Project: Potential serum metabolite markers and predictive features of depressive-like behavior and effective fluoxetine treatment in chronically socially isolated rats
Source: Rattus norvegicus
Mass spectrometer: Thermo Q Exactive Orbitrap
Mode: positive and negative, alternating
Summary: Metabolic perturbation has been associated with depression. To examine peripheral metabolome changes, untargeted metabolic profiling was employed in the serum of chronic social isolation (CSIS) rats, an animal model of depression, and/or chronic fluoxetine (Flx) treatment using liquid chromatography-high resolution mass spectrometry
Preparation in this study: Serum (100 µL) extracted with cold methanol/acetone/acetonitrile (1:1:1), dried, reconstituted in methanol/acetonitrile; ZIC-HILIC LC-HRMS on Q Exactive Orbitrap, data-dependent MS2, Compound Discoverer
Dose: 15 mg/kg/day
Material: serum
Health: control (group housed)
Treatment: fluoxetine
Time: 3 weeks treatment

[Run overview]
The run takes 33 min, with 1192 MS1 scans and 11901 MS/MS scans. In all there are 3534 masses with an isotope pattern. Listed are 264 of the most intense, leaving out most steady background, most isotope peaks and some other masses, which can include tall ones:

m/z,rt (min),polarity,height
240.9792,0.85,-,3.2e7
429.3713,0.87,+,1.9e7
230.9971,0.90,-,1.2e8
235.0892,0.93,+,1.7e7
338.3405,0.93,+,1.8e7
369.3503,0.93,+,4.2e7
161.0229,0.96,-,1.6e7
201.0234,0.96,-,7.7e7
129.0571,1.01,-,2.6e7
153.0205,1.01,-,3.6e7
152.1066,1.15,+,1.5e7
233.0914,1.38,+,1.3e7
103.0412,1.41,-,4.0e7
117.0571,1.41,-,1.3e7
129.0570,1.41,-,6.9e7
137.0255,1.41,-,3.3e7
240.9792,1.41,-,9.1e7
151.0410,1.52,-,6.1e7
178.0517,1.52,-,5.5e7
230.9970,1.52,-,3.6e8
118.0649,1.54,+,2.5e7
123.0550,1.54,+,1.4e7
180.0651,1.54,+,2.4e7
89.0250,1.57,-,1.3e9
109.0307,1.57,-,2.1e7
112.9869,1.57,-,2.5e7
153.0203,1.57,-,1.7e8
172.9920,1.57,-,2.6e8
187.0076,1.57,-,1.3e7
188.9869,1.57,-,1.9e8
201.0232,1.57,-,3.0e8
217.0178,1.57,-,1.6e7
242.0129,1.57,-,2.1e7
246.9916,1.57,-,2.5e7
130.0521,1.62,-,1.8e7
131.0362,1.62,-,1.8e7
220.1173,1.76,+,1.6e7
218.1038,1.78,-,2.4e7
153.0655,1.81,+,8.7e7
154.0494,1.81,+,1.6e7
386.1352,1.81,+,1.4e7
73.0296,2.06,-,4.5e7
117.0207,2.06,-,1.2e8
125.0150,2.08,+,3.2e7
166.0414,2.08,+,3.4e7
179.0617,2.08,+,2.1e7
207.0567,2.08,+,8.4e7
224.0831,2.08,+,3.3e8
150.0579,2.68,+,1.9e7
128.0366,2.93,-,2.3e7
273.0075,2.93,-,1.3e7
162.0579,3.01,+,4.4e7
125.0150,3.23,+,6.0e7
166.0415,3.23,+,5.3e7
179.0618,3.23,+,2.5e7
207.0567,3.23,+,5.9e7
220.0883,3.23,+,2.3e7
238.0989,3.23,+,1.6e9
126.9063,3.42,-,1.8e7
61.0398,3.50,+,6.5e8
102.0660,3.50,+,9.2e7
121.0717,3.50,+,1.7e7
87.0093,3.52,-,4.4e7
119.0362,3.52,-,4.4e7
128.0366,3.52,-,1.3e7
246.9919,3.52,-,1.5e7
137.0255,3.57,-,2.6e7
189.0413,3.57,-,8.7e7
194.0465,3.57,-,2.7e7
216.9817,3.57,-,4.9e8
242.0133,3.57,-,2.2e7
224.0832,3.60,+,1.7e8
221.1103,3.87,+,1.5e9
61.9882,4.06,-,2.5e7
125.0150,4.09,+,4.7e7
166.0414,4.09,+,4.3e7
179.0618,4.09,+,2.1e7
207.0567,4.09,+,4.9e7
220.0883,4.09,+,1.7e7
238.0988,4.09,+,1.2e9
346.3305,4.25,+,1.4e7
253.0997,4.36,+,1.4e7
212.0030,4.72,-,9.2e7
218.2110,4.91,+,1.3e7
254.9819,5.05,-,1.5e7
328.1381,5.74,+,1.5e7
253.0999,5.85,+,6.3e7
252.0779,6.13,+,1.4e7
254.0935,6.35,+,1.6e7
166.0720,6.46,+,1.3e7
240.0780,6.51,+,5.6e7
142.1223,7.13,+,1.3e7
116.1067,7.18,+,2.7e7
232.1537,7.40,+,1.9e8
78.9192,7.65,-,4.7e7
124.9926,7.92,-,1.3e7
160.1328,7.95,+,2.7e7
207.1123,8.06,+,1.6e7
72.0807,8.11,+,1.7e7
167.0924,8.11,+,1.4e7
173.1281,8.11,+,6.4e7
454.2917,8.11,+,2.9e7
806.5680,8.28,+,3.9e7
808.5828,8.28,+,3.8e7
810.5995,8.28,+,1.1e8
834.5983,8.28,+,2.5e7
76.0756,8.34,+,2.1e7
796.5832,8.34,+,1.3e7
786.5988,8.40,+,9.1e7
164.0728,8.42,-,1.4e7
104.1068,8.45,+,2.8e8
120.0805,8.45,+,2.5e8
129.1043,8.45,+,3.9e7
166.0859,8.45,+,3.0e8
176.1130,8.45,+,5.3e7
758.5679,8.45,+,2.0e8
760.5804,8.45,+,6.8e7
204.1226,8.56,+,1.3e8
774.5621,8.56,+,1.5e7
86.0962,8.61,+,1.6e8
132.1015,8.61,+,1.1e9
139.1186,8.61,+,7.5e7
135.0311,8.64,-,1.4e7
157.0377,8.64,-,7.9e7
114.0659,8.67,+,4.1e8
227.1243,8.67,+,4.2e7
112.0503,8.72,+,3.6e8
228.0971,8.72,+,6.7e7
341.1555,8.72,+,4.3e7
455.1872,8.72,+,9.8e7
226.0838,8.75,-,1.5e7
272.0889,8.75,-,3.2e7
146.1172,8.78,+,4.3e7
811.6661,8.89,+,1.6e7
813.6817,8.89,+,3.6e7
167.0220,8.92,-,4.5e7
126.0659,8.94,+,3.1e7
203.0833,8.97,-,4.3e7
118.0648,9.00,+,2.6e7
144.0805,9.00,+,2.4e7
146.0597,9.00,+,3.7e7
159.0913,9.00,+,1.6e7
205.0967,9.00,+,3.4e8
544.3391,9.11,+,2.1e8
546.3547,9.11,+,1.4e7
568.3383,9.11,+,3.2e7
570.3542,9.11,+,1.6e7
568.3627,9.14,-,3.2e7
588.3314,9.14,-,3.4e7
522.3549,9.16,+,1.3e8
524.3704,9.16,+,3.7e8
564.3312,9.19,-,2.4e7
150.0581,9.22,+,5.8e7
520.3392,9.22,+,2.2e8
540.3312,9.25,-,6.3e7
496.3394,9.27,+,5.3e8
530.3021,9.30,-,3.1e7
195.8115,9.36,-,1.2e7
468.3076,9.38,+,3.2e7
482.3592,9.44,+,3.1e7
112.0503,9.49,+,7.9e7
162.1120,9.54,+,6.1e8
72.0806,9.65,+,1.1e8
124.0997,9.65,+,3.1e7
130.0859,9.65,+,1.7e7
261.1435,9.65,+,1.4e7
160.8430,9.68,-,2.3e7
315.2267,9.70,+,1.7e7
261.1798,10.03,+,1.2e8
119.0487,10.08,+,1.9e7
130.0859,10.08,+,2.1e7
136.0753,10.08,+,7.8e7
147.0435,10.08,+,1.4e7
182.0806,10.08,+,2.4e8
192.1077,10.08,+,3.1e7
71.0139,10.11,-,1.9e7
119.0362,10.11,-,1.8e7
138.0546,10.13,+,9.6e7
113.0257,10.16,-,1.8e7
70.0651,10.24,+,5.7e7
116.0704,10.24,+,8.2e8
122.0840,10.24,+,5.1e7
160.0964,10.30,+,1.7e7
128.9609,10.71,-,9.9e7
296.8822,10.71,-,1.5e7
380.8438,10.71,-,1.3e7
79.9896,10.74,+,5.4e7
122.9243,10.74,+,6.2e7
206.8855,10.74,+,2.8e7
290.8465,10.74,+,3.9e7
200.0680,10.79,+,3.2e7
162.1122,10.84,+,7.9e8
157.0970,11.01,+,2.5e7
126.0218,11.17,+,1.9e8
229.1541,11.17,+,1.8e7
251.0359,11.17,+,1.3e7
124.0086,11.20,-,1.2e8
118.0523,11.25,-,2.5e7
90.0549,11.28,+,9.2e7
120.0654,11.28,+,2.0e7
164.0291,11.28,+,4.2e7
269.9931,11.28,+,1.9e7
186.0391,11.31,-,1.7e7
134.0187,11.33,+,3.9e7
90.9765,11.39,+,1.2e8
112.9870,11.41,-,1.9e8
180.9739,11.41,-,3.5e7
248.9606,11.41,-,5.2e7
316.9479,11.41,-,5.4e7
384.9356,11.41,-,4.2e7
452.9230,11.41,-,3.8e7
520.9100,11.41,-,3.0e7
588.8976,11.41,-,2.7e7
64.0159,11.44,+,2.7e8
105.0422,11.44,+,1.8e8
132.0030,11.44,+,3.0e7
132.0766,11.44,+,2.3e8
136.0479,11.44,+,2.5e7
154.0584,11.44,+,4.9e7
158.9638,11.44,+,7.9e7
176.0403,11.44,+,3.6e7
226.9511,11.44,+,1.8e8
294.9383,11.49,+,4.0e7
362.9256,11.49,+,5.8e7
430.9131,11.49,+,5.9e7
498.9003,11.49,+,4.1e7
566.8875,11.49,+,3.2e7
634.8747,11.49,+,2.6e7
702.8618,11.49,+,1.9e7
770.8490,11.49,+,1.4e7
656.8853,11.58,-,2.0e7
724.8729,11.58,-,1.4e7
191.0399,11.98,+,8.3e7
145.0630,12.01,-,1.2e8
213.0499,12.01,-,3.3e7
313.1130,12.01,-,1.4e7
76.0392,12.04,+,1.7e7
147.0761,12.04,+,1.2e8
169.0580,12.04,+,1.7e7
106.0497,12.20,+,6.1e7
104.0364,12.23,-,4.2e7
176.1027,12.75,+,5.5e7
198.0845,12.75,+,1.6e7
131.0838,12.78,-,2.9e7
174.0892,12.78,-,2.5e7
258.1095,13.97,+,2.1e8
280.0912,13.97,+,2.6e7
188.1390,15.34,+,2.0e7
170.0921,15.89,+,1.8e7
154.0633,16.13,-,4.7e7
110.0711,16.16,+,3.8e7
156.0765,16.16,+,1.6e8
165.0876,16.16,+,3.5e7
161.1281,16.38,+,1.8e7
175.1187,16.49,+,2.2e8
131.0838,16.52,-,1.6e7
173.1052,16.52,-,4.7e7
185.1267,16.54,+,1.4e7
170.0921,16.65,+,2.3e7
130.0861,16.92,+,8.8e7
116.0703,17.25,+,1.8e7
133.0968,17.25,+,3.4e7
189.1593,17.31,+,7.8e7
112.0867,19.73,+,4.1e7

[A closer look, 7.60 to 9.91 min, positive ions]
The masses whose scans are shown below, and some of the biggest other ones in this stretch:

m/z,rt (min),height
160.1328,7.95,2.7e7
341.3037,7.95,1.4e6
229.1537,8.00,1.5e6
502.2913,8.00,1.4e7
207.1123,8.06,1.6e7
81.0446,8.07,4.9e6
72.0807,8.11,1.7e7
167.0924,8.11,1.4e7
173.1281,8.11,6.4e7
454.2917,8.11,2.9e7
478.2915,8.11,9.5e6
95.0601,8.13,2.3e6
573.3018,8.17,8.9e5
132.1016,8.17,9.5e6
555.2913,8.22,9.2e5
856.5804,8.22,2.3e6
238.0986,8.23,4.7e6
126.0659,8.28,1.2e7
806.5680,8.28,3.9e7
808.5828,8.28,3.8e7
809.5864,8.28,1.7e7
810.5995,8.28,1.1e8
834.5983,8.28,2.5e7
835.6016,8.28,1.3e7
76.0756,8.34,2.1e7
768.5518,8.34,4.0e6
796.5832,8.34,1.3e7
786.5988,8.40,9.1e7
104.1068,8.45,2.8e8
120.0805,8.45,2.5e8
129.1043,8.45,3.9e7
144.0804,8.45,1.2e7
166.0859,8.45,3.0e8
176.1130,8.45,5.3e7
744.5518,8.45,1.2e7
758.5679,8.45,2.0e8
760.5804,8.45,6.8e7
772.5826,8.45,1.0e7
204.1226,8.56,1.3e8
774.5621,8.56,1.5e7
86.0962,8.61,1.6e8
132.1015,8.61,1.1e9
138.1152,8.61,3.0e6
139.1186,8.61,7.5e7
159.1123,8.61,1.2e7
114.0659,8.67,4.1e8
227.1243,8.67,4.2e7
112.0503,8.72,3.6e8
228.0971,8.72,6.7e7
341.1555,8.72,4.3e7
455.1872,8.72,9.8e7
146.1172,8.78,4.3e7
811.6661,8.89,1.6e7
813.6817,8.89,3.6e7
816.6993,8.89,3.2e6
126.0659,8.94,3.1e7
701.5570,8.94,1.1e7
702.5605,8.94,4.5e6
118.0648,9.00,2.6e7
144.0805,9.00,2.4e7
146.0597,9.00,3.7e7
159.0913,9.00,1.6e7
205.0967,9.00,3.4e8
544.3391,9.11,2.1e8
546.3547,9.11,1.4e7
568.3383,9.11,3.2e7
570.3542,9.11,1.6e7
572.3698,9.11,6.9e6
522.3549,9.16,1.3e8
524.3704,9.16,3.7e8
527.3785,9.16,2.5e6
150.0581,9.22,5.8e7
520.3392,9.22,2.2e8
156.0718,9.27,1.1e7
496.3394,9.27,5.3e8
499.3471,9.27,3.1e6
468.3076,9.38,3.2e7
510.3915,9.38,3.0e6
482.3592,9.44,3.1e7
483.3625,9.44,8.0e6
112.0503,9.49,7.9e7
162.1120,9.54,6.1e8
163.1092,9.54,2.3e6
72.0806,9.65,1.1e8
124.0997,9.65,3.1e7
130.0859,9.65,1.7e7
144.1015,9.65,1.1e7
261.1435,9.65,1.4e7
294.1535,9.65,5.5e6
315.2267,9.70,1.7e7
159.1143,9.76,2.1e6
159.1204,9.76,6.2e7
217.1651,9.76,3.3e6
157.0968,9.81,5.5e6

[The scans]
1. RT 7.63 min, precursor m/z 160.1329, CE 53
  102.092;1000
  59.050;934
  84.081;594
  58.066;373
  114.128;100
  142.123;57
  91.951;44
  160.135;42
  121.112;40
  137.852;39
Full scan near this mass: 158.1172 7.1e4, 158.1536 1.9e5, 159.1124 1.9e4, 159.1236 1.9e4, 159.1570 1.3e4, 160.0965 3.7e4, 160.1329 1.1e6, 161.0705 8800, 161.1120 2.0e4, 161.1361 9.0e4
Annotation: The ion is C8H18NO2+.
Fragment ions: m/z 160.135 C8H18NO2+ precursor; m/z 142.123 C8H16NO+ loss of H2O; m/z 114.128 C7H16N+ loss of CH2O2; m/z 102.092 C5H12NO+ loss of C3H6O; m/z 84.081 C5H10N+ loss of C3H8O2; m/z 59.050 C3H7O+ loss of C5H11NO; m/z 58.066 C3H8N+ loss of C5H10O2

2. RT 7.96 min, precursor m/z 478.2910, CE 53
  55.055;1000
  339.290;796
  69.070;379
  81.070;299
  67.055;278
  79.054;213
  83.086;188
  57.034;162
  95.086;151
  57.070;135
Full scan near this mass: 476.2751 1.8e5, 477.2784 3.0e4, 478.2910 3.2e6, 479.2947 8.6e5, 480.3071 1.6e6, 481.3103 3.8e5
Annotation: The ion is C23H45NO7P+. Likely class: Glycerophospholipids.
Fragment ions: m/z 339.290 C21H39O3+ loss of C2H6NO4P; m/z 95.086 C7H11+; m/z 83.086 C6H11+; m/z 81.070 C6H9+; m/z 79.054 C6H7+; m/z 69.070 C5H9+; m/z 67.055 C5H7+; m/z 57.070 C4H9+; m/z 57.034 C3H5O+; m/z 55.055 C4H7+

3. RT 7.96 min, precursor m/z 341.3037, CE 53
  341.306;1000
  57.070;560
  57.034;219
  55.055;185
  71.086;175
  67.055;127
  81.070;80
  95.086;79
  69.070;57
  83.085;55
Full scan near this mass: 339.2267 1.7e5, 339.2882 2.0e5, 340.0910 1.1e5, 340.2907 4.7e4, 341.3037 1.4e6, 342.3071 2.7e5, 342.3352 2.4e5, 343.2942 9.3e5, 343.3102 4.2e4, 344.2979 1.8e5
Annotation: Tentatively the lipid MG 18:0 (C21H42O4, [M+H-H2O]+).
Fragment ions: m/z 341.306 C21H41O3+ precursor; m/z 95.086 C7H11+; m/z 83.085 C6H11+; m/z 81.070 C6H9+; m/z 71.086 C5H11+; m/z 69.070 C5H9+; m/z 67.055 C5H7+; m/z 57.070 C4H9+; m/z 57.034 C3H5O+; m/z 55.055 C4H7+

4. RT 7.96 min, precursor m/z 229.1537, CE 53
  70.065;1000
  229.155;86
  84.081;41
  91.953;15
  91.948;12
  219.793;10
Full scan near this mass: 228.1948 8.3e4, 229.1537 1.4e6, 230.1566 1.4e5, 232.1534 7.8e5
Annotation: Tentative composition C11H21N2O3+.
Fragment ions: m/z 229.155 C11H21N2O3+ precursor; m/z 84.081 C5H10N+ loss of C6H11NO3; m/z 70.065 C4H8N+ loss of C7H13NO3

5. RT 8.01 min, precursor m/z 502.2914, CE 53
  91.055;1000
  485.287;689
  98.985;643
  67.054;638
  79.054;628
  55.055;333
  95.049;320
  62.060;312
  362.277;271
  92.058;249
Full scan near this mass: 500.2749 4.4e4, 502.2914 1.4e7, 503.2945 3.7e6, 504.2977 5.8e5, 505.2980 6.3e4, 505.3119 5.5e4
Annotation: Tentative composition C23H46NNaO7P+. Another ion of the same compound would help confirm this.
Fragment ions: m/z 95.049 C6H7O+; m/z 91.055 C7H7+; m/z 79.054 C6H7+; m/z 67.054 C5H7+; m/z 62.060 C2H8NO+; m/z 55.055 C4H7+

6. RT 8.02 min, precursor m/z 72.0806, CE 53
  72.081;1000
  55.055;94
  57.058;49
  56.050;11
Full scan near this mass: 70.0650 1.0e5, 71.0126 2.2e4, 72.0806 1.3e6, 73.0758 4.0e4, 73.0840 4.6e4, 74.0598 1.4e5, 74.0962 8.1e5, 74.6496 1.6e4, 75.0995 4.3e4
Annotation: Likely formula C4H9N ([M+H]+, ion C4H10N+).
Fragment ions: m/z 72.081 C4H10N+ precursor; m/z 56.050 C3H6N+ loss of CH4; m/z 55.055 C4H7+ loss of NH3

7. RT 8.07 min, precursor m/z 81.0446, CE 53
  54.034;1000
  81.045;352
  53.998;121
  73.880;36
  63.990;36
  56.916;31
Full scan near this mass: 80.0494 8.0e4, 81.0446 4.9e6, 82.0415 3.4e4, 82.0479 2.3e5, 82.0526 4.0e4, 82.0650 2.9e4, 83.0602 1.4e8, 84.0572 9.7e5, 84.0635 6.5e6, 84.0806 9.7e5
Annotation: The ion is C4H5N2+. Possibly formed in the source.
Fragment ions: m/z 81.045 C4H5N2+ precursor; m/z 54.034 C3H4N+ loss of HCN

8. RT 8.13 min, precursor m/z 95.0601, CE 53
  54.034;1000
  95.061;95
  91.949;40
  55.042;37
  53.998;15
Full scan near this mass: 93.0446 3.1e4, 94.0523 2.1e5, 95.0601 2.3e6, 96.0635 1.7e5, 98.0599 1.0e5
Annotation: The ion is C5H7N2+.
Fragment ions: m/z 95.061 C5H7N2+ precursor; m/z 54.034 C3H4N+ loss of C2H3N

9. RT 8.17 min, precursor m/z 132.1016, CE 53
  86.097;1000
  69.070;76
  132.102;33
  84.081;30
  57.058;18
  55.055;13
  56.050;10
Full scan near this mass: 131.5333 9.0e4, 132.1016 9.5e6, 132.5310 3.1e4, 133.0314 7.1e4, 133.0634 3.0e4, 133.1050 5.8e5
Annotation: Likely Leucine, CC(C)CC(N)C(=O)O or a close isomer (C6H13NO2, [M+H]+).
Fragment ions: m/z 132.102 C6H14NO2+ precursor; m/z 86.097 C5H12N+ loss of CH2O2; m/z 69.070 C5H9+ loss of CH5NO2
Ranked candidates for C6H13NO2 [M+H]+: Leucine, CC(C)CC(N)C(=O)O, p=40%; other, p=60%

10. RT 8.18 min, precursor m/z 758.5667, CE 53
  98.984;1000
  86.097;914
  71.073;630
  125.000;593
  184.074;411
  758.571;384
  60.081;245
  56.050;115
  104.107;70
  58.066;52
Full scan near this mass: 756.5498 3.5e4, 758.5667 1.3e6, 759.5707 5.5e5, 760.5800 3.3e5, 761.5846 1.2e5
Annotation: [M+H]+ of PC 34:2, C42H80NO8P.
Fragment ions: m/z 758.571 C42H81NO8P+ precursor; m/z 184.074 C5H15NO4P+; m/z 125.000 C2H6O4P+; m/z 104.107 C5H14NO+; m/z 98.984 H4O4P+; m/z 86.097 C5H12N+; m/z 60.081 C3H10N+; m/z 58.066 C3H8N+; m/z 56.050 C3H6N+

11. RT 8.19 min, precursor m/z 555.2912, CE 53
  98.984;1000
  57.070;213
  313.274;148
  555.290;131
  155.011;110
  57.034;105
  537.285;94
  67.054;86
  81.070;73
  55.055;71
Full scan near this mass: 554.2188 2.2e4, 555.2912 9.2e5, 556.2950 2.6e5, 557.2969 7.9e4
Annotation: Tentative composition C25H48O11P+. Another ion of the same compound would help confirm this.
Fragment ions: m/z 555.290 C25H48O11P+ precursor; m/z 537.285 C25H46O10P+ loss of H2O; m/z 313.274 C19H37O3+; m/z 155.011 C3H8O5P+; m/z 98.984 H4O4P+; m/z 81.070 C6H9+; m/z 67.054 C5H7+; m/z 57.070 C4H9+; m/z 57.034 C3H5O+; m/z 55.055 C4H7+

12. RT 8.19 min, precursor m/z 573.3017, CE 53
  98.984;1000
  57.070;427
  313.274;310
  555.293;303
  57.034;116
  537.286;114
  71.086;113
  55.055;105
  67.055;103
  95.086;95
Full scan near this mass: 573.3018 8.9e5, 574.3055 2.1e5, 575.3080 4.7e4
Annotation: Likely the lipid LPI 16:0 (C25H49O12P, [M+H]+).
Fragment ions: m/z 555.293 C25H48O11P+ loss of H2O; m/z 313.274 C19H37O3+; m/z 98.984 H4O4P+; m/z 95.086 C7H11+; m/z 71.086 C5H11+; m/z 67.055 C5H7+; m/z 57.070 C4H9+; m/z 57.034 C3H5O+; m/z 55.055 C4H7+

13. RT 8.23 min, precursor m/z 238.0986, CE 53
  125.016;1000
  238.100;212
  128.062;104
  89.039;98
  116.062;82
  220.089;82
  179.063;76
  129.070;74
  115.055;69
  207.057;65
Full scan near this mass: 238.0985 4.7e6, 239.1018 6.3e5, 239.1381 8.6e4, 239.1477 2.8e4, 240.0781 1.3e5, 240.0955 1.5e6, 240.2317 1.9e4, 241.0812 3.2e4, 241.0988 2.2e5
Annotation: [M+H]+, C13H16ClNO, c1ccc(Cl)c(C2(NC)CCCCC2=O)c1, Ketamine [level 2].
Fragment ions: m/z 238.100 C13H17ClNO+ precursor; m/z 129.070 C10H9+ loss of C3H8ClNO; m/z 128.062 C10H8+•; m/z 125.016 C7H6Cl+ chlorobenzyl; m/z 115.055 C9H7+ loss of C4H10ClNO; m/z 89.039 C7H5+ loss of C6H12ClNO

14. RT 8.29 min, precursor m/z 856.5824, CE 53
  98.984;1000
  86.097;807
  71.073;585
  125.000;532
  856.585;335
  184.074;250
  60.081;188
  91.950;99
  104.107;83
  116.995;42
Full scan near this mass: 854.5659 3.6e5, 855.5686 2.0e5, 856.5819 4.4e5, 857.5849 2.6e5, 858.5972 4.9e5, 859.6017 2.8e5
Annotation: Likely the lipid PC 40:6 (C48H84NO8P, [M+Na]+). Another ion of the same compound would help confirm this.
Fragment ions: m/z 856.585 C48H84NNaO8P+ precursor; m/z 104.107 C5H14NO+; m/z 86.097 C5H12N+; m/z 60.081 C3H10N+

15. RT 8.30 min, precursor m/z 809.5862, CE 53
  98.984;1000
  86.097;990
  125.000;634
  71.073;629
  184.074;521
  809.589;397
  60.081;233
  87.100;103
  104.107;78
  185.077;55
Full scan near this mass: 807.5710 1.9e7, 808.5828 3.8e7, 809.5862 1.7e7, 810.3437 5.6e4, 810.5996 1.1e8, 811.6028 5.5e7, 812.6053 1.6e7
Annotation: Unknown.

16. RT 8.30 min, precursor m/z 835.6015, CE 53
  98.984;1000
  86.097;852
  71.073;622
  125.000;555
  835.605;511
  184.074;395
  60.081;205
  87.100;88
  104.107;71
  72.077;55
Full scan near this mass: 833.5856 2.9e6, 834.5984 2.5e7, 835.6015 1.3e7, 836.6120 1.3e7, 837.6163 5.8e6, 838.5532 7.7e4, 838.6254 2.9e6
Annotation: Likely the lipid PC 40:6 (C48H84NO8P, [M+H]+). What was isolated is the M+1 isotope of that ion.

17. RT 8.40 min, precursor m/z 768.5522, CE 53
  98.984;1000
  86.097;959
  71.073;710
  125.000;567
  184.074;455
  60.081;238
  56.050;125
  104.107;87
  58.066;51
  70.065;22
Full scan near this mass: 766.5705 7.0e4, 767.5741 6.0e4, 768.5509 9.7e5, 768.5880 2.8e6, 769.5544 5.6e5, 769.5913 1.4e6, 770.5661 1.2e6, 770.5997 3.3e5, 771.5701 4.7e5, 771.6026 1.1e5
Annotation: Tentative composition C43H79NO8P+. Likely class: Glycerophospholipids. The spectrum may be mixed.
Fragment ions: m/z 184.074 C5H15NO4P+; m/z 125.000 C2H6O4P+; m/z 104.107 C5H14NO+; m/z 98.984 H4O4P+; m/z 86.097 C5H12N+; m/z 60.081 C3H10N+; m/z 58.066 C3H8N+; m/z 56.050 C3H6N+

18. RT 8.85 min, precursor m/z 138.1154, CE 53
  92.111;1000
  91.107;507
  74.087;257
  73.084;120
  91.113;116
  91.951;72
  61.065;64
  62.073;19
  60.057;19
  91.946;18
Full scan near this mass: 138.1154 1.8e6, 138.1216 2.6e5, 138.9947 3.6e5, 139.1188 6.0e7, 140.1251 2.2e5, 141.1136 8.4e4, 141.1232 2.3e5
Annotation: Losses from the precursor: CH2O2 to 92.111.

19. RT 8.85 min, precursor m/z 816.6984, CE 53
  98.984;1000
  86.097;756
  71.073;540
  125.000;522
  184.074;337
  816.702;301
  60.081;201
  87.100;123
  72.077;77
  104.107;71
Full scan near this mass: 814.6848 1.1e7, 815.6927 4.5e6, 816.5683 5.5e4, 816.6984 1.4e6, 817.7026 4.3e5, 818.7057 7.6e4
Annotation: Likely the lipid SM 42:1;O2 (C47H95N2O6P, [M+H]+). What was isolated is the M+1 isotope of that ion.

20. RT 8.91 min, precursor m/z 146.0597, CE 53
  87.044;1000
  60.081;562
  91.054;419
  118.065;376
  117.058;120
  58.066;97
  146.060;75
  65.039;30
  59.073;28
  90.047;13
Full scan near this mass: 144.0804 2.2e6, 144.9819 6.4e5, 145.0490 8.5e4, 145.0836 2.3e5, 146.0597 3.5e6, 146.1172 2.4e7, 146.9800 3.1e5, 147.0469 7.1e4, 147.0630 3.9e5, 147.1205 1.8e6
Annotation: The ion is C9H8NO+. Possibly formed in the source. The spectrum may be mixed.

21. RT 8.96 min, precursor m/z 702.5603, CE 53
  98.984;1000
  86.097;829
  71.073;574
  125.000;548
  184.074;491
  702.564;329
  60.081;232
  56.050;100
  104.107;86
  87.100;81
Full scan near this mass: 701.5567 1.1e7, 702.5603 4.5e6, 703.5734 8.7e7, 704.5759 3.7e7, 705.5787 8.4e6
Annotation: Likely the lipid SM 34:2;O2 (C39H77N2O6P, [M+H]+). What was isolated is the M+1 isotope of that ion.

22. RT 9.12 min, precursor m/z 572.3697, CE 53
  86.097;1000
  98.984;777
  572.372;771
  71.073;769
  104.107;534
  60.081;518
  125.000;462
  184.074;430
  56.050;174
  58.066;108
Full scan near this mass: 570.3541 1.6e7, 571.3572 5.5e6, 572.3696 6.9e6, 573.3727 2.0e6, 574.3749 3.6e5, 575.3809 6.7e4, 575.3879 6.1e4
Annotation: Likely the lipid LPC 20:1 (C28H56NO7P, [M+Na]+). Another ion of the same compound would help confirm this.
Fragment ions: m/z 572.372 C28H56NNaO7P+ precursor; m/z 104.107 C5H14NO+; m/z 86.097 C5H12N+; m/z 60.081 C3H10N+; m/z 58.066 C3H8N+; m/z 56.050 C3H6N+

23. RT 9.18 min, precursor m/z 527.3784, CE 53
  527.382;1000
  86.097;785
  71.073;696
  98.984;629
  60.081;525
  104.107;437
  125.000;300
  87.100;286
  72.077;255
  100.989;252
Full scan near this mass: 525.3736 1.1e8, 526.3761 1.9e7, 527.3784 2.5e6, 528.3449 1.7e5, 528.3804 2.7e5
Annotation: Not annotated.

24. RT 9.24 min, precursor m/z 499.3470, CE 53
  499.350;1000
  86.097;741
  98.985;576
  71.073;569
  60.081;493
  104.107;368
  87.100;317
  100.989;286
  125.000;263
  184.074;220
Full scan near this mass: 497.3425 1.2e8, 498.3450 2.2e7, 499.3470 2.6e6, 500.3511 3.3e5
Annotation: No confident match or formula.

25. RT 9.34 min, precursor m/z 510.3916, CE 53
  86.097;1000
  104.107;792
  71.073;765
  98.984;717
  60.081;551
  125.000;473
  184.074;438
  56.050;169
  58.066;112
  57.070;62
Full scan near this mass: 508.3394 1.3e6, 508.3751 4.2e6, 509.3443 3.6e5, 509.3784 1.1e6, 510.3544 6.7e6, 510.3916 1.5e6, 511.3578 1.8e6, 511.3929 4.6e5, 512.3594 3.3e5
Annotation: Likely formula C26H56NO6P ([M+H]+, ion C26H57NO6P+). The spectrum may be mixed.
Fragment ions: m/z 184.074 C5H15NO4P+; m/z 125.000 C2H6O4P+; m/z 104.107 C5H14NO+; m/z 98.984 H4O4P+; m/z 86.097 C5H12N+; m/z 60.081 C3H10N+; m/z 58.066 C3H8N+; m/z 57.070 C4H9+; m/z 56.050 C3H6N+

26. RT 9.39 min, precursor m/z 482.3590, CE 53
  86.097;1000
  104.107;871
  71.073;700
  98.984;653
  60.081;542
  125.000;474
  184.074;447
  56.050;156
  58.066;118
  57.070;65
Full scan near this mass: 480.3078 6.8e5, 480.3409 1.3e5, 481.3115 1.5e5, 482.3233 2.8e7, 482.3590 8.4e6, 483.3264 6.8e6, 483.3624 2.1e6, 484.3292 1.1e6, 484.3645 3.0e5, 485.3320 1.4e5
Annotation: Likely formula C24H52NO6P ([M+H]+, ion C24H53NO6P+). The spectrum may be mixed.
Fragment ions: m/z 184.074 C5H15NO4P+; m/z 125.000 C2H6O4P+; m/z 104.107 C5H14NO+; m/z 98.984 H4O4P+; m/z 86.097 C5H12N+; m/z 60.081 C3H10N+; m/z 58.066 C3H8N+; m/z 57.070 C4H9+; m/z 56.050 C3H6N+

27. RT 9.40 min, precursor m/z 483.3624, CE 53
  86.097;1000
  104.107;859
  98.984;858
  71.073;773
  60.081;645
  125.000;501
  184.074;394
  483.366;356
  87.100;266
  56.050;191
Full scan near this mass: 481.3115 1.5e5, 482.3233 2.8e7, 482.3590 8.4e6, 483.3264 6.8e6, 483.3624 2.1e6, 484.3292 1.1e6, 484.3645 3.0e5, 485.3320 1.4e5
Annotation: [M+H]+ of C24H52NO6P; a weak lead is CCCCC(CCCC)CCCCCCOCC(COP(=O)([O-])OCC[N+](C)(C)C)OC or something close to it. What was isolated is the M+1 isotope of that ion. The spectrum may be mixed.

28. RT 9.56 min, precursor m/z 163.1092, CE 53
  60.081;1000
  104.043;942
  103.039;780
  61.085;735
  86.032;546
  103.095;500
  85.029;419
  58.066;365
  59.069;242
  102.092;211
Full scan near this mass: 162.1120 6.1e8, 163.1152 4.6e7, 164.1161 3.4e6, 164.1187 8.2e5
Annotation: No annotation. The spectrum may be mixed.

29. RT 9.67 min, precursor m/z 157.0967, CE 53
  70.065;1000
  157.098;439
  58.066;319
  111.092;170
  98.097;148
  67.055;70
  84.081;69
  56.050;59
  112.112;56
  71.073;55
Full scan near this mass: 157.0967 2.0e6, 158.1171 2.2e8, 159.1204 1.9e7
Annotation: Likely formula C7H12N2O2 ([M+H]+, ion C7H13N2O2+).
Fragment ions: m/z 157.098 C7H13N2O2+ precursor; m/z 111.092 C6H11N2+ loss of CH2O2; m/z 98.097 C6H12N+ loss of CHNO2; m/z 84.081 C5H10N+ loss of C2H3NO2; m/z 70.065 C4H8N+ loss of C3H5NO2; m/z 67.055 C5H7+ loss of C2H6N2O2; m/z 58.066 C3H8N+ loss of C4H5NO2; m/z 56.050 C3H6N+ loss of C4H7NO2
Ranked candidates for C7H12N2O2 [M+H]+: 4-Homoectoine, CC1=NCCCC(C(=O)O)N1, p=17%; other, p=83%

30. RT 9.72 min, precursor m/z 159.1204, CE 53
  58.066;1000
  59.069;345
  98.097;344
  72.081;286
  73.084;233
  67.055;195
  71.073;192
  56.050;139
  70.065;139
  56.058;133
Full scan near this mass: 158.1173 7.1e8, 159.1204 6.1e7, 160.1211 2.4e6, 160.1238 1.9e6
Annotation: The ion is C8H16NO2+. What was isolated is the M+1 isotope of that ion.

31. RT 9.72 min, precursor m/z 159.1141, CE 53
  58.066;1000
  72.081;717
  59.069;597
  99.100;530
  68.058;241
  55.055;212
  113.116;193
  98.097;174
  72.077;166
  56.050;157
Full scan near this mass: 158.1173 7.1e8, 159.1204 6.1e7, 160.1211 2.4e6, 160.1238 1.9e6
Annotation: No annotation. The spectrum may be mixed.

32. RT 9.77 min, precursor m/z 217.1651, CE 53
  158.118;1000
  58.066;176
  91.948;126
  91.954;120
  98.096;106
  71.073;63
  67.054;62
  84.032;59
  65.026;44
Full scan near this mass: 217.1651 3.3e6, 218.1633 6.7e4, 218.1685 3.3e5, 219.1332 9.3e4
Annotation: Tentative composition C9H21N4O2+.
Fragment ions: m/z 158.118 C8H16NO2+ loss of CH5N3; m/z 98.096 C6H12N+ loss of C3H9N3O2; m/z 67.054 C5H7+ loss of C4H14N4O2; m/z 58.066 C3H8N+ loss of C6H13N3O2
Ranked candidates for C9H20N4O2 [M+H]+: COC(=O)C(CCCN=C(N)N)N(C)C, p=9%; 6-(diaminomethylideneamino)-2-(dimethylamino)hexanoic acid, CN(C)C(CCCCN=C(N)N)C(=O)O, p=4%; other, p=87%

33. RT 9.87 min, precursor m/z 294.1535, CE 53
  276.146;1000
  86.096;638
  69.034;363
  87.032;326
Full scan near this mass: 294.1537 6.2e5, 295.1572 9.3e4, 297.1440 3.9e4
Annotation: Likely formula C12H23NO7 ([M+H]+, ion C12H24NO7+). A better scan would help confirm this.
Fragment ions: m/z 276.146 C12H22NO6+ loss of H2O; m/z 86.096 C5H12N+; m/z 69.034 C4H5O+

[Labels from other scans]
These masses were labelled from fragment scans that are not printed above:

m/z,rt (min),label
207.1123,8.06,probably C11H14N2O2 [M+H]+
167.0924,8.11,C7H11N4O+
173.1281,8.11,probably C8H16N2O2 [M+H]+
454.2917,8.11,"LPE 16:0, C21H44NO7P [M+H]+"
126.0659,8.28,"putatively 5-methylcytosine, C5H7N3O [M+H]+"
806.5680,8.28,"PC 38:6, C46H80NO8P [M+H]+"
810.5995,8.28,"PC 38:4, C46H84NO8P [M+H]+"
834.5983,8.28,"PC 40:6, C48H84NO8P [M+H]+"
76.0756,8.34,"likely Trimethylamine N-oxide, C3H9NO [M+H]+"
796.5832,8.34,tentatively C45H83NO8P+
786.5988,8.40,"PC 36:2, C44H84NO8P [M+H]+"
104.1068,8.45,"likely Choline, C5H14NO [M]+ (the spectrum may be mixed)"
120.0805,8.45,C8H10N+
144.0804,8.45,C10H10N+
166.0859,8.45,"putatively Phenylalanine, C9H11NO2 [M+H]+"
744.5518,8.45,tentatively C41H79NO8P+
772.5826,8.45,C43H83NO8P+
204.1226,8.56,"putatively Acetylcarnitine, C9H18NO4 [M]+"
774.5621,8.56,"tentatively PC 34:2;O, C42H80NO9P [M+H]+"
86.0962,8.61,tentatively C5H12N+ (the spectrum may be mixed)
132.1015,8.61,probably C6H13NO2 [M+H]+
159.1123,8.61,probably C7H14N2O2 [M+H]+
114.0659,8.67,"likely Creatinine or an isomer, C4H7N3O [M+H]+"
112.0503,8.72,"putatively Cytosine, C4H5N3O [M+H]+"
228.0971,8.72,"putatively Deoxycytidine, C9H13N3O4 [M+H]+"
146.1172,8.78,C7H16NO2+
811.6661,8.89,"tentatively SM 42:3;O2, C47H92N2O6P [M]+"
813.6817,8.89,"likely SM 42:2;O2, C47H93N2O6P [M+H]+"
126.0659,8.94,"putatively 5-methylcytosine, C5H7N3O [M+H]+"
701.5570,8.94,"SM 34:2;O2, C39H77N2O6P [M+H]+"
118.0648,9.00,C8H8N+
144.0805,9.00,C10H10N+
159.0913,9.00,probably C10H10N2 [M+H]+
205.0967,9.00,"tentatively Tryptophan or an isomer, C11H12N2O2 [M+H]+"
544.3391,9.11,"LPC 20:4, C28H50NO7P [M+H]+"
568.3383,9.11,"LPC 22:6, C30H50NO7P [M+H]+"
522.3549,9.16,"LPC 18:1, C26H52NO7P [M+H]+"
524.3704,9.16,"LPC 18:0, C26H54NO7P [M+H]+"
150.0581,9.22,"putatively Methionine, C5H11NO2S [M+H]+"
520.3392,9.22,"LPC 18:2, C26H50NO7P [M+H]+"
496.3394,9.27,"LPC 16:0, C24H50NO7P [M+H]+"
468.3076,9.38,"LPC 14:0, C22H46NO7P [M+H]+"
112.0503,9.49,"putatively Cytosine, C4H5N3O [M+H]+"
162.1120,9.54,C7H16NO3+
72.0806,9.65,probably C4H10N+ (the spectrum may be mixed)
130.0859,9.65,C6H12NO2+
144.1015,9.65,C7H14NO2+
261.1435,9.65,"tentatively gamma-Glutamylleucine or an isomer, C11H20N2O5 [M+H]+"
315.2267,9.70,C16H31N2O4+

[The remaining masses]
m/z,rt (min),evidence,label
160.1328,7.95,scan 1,C8H18NO2+
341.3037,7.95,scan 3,"tentatively MG 18:0, C21H42O4 [M+H-H2O]+"
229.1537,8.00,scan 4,tentatively C11H21N2O3+
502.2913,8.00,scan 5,tentatively C23H46NNaO7P+
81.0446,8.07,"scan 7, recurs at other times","C4H5N2+ (perhaps background, or a peak's tail)"
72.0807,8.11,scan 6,probably C4H9N [M+H]+
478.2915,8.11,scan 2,C23H45NO7P+
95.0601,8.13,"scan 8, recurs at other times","C5H7N2+ (perhaps background, or a peak's tail)"
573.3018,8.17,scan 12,"likely LPI 16:0, C25H49O12P [M+H]+"
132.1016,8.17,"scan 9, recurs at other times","likely Leucine or an isomer, C6H13NO2 [M+H]+ (perhaps background, or a peak's tail)"
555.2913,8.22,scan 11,tentatively C25H48O11P+
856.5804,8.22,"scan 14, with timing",probably [M+Na]+ of the molecule that gives 834.5983 (PC 40:6)
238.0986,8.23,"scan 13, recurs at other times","putatively Ketamine, C13H16ClNO [M+H]+ (perhaps background, or a peak's tail)"
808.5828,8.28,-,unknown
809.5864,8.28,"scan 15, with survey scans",probably an isotope peak of 808.5828
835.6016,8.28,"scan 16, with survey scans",probably an isotope peak of 834.5983
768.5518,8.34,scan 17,tentatively C43H79NO8P+ (the spectrum may be mixed)
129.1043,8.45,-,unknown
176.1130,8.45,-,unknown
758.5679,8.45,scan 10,"PC 34:2, C42H80NO8P [M+H]+"
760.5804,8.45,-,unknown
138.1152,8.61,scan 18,unknown
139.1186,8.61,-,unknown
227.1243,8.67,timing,probably [2M+H]+ of the molecule that gives 114.0659 (likely Creatinine or an isomer)
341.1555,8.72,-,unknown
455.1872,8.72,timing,probably [2M+H]+ of the molecule that gives 228.0971 (putatively Deoxycytidine)
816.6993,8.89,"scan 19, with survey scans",probably an isotope peak of 813.6817
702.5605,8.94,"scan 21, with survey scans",probably an isotope peak of 701.5570
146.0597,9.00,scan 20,probably C9H8NO+ (the spectrum may be mixed)
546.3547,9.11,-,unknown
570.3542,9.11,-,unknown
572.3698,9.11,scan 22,"likely LPC 20:1, C28H56NO7P [M+Na]+"
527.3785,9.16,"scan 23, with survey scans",probably an isotope peak of 524.3704
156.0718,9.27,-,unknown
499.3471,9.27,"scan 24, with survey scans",probably an isotope peak of 496.3394
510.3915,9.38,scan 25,probably C26H56NO6P [M+H]+ (the spectrum may be mixed)
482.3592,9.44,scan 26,probably C24H52NO6P [M+H]+ (the spectrum may be mixed)
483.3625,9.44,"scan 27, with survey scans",probably an isotope peak of 482.3592
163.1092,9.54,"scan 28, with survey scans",probably an isotope peak of 162.1120
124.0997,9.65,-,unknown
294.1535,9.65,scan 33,probably C12H23NO7 [M+H]+
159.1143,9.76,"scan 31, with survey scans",probably an isotope peak of 158.1172
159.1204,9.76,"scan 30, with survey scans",probably an isotope peak of 158.1172
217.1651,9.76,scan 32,tentatively C9H21N4O2+
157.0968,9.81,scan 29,probably C7H12N2O2 [M+H]+

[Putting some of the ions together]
- At 8.28 min, 2 masses probably come from one molecule, PC 40:6 (C48H84NO8P): 834.5983 [M+H]+ and 856.5804 [M+Na]+.
- At 8.67 min, 2 masses probably come from one molecule, likely Creatinine or an isomer (C4H7N3O): 114.0659 [M+H]+ and 227.1243 [2M+H]+.
- At 8.72 min, 2 masses probably come from one molecule, putatively Deoxycytidine (C9H13N3O4): 228.0971 [M+H]+ and 455.1872 [2M+H]+.